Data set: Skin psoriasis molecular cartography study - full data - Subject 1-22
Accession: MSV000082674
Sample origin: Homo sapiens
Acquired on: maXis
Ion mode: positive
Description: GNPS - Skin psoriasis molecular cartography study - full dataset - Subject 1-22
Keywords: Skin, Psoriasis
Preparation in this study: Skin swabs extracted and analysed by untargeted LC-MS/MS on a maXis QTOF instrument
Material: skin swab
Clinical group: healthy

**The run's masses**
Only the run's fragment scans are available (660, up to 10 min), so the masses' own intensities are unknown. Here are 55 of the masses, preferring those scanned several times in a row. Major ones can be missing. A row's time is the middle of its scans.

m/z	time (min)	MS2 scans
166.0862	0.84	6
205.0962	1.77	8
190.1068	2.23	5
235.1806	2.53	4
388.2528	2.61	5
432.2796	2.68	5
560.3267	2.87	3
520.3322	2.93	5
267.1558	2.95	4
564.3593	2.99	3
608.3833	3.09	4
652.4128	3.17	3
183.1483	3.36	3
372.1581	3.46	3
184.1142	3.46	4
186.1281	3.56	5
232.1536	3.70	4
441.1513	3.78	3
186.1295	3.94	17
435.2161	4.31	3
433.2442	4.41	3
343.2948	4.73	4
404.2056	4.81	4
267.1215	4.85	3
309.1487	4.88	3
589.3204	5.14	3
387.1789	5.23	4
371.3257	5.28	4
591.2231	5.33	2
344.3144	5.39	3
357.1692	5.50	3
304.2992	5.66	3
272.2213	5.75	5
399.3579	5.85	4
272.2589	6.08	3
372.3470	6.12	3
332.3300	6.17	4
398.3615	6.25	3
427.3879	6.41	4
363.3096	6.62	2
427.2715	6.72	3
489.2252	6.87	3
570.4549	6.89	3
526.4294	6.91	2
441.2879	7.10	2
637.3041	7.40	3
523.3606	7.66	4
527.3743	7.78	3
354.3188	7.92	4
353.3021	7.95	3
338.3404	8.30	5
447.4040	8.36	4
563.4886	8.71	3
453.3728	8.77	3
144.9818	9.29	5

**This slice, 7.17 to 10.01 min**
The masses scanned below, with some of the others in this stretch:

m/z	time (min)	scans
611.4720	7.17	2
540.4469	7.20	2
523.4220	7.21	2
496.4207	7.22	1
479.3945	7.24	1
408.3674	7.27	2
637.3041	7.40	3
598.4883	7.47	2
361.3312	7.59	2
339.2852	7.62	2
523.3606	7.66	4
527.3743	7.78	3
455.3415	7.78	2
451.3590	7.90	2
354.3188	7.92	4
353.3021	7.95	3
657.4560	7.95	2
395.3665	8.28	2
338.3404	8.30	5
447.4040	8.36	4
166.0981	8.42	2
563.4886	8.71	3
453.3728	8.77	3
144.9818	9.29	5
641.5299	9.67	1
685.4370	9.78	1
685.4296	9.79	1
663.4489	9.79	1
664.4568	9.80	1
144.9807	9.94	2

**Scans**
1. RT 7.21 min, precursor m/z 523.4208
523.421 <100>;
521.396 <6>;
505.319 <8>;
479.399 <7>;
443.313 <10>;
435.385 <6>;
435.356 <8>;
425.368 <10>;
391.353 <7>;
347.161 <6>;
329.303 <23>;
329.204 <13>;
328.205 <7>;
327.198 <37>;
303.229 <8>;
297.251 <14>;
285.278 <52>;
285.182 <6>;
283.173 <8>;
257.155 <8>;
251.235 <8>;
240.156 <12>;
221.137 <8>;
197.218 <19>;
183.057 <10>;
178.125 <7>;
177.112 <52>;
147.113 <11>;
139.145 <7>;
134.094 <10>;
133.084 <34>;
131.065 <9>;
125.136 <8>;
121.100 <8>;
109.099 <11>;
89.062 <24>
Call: Likely formula C28H58O8 ([M+H]+, ion C28H59O8+).

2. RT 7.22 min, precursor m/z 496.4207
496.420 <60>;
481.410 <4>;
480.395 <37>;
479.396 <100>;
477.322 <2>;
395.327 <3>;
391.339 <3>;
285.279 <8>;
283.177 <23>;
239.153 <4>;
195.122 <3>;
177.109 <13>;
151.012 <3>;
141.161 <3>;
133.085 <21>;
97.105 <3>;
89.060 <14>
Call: Tentatively 3,6,9,12,15,18-Hexaoxadotriacontan-1-ol, CCCCCCCCCCCCCCOCCOCCOCCOCCOCCOCCO or a related isomer (C26H54O7, [M+NH4]+).
Peaks: 283.177 C12H27O7+ | 479.396 C26H55O7+ loss of NH3 | 496.420 C26H58NO7+ precursor

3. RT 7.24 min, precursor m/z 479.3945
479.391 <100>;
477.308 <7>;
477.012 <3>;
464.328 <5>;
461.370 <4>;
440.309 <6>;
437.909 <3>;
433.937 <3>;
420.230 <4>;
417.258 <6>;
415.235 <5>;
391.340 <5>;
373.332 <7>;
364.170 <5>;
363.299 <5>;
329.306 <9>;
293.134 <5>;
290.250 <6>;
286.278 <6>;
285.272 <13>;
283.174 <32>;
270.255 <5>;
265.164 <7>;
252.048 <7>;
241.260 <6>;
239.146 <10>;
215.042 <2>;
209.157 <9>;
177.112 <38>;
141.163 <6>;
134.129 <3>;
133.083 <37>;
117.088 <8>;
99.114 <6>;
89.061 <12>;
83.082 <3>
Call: Comes out with scan 2, and the two masses fit one molecule, C26H54O7, as [M+NH4]+ there and [M+H]+ here. That would make the ion C26H55O7+.

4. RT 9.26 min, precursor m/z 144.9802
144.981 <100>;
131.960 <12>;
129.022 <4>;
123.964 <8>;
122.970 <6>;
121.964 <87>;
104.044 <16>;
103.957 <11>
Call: Reads as inorganic or metal-containing ion.

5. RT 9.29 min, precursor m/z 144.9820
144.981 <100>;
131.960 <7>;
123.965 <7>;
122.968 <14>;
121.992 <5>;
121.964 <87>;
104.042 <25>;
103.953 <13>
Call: Reads as inorganic or metal-containing ion.

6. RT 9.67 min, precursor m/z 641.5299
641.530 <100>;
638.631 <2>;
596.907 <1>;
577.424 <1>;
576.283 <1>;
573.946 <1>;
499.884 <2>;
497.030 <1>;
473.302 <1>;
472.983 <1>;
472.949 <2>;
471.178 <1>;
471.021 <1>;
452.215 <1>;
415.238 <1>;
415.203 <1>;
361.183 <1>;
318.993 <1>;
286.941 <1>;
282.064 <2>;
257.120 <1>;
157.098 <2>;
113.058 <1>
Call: Ion formula probably C38H73O7+. This scan alone may not settle the call.

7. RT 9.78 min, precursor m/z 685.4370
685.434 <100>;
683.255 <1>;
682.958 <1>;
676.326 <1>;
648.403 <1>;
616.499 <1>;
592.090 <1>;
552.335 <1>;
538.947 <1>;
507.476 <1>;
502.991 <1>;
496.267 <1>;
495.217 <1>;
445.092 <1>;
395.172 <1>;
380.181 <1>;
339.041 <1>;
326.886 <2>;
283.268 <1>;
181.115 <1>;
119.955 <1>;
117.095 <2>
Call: Ion formula C42H63NaO4P+; adduct and structure open. This ion alone may not settle the call.

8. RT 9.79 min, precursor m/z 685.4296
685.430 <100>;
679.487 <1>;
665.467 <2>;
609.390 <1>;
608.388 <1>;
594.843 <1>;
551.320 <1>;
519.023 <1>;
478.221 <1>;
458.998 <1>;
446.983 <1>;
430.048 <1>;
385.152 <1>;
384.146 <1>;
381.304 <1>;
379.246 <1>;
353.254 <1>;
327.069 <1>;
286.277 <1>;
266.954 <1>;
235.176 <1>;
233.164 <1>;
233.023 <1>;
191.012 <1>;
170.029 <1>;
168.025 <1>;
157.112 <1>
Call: Ion formula probably C42H63NaO4P+. This ion alone may not settle the call.

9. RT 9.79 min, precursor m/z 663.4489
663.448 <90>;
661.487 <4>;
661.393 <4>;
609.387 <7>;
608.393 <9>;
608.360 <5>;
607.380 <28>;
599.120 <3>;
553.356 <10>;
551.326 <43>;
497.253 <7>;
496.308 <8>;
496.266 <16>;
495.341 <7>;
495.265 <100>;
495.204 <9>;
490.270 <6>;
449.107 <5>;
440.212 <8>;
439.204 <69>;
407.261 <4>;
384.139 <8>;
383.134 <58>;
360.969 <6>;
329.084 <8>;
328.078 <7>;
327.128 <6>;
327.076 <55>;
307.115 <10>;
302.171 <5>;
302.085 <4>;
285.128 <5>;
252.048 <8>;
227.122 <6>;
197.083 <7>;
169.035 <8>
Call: Tentatively Tris(2,4-di-tert-butylphenyl)phosphate, CC(C)(C)c1ccc(OP(=O)(Oc2ccc(C(C)(C)C)cc2C(C)(C)C)Oc2ccc(C(C)(C)C)cc2C(C)(C)C)c(C(C)(C)C)c1 or a related isomer (C42H63O4P, [M+H]+). This scan alone may not settle the call.
Peaks: 285.128 C21H17O+ | 327.076 C18H16O4P+ | 439.204 C26H32O4P+ | 495.265 C30H40O4P+ loss of C12H24 | 551.326 C34H48O4P+ loss of C8H16 | 663.448 C42H64O4P+ precursor
Structure candidates for C42H63O4P [M+H]+, most likely first: Tris(2,4-di-tert-butylphenyl)phosphate, CC(C)(C)c1ccc(OP(=O)(Oc2ccc(C(C)(C)C)cc2C(C)(C)C)Oc2ccc(C(C)(C)C)cc2C(C)(C)C)c(C(C)(C)C)c1 (39%) | tris(2,6-ditert-butylphenyl) phosphate, CC(C)(C)c1cccc(C(C)(C)C)c1OP(=O)(Oc1c(C(C)(C)C)cccc1C(C)(C)C)Oc1c(C(C)(C)C)cccc1C(C)(C)C (4%) | something else (57%)

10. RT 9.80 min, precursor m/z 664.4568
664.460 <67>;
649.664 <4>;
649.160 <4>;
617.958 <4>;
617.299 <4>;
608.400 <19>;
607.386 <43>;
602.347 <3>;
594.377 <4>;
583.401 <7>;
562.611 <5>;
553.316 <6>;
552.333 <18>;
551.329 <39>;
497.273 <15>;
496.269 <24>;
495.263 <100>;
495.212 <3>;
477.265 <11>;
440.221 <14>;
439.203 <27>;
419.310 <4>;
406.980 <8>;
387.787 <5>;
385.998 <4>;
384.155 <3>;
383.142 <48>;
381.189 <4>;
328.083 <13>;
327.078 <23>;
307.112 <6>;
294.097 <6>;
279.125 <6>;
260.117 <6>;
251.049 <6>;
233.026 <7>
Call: Likely formula C42H63O4P ([M+H]+, ion C42H64O4P+). What was isolated is the M+1 isotope of that ion.

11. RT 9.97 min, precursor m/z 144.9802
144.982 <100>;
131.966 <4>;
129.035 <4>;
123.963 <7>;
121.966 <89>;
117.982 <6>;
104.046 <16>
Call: Ion formula probably C2H7ClO3P+. This scan alone may not settle the call. Some main peaks are unassigned, so the spectrum may be mixed.

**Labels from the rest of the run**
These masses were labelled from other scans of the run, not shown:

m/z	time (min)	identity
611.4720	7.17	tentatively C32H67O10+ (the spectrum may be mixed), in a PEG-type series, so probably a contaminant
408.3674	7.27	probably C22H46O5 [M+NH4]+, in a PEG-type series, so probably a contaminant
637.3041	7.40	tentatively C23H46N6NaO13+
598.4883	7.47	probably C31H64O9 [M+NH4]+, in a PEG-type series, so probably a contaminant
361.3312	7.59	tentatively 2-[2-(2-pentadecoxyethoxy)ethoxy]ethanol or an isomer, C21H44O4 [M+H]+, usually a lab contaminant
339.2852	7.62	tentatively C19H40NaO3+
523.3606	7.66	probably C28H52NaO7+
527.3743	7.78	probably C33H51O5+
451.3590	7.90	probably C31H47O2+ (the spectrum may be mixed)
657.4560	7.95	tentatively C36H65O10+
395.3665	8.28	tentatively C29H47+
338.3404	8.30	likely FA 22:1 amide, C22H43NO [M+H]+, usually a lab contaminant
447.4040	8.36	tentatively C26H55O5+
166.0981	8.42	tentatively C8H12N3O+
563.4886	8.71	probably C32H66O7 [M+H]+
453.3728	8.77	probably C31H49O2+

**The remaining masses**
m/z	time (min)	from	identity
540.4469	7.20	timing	probably [M+NH4]+ of the molecule that gives 523.4220 (C28H58O8), in a PEG-type series, so probably a contaminant
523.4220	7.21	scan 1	probably C28H58O8 [M+H]+, in a PEG-type series, so probably a contaminant
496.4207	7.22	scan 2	tentatively 3,6,9,12,15,18-Hexaoxadotriacontan-1-ol or an isomer, C26H54O7 [M+NH4]+, usually a lab contaminant
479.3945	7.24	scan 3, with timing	probably [M+H]+ of the molecule that gives 496.4207 (tentatively 3,6,9,12,15,18-Hexaoxadotriacontan-1-ol or an isomer), usually a lab contaminant
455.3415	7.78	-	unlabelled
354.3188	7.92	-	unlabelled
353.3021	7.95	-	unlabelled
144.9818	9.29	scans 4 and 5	probably an inorganic or metal-containing ion
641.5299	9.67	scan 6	tentatively C38H73O7+
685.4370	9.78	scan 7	probably C42H63NaO4P+
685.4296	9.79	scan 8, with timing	probably [M+Na]+ of the molecule that gives 663.4489 (tentatively Tris(2,4-di-tert-butylphenyl)phosphate or an isomer), usually a lab contaminant
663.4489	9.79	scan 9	tentatively Tris(2,4-di-tert-butylphenyl)phosphate or an isomer, C42H63O4P [M+H]+, usually a lab contaminant
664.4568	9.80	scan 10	perhaps an isotope peak of C42H64O4P+
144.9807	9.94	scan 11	tentatively C2H7ClO3P+ (the spectrum may be mixed)

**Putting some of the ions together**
- At 7.21 min, 2 masses probably come from one molecule, C28H58O8, in a PEG-type series, so probably a contaminant: 523.4220 [M+H]+ and 540.4469 [M+NH4]+.
- At 7.22 min, 2 masses probably come from one molecule, tentatively 3,6,9,12,15,18-Hexaoxadotriacontan-1-ol or an isomer (C26H54O7), usually a lab contaminant: 496.4207 [M+NH4]+ and 479.3945 [M+H]+.
- At 9.79 min, 2 masses probably come from one molecule, tentatively Tris(2,4-di-tert-butylphenyl)phosphate or an isomer (C42H63O4P), usually a lab contaminant: 663.4489 [M+H]+ and 685.4296 [M+Na]+.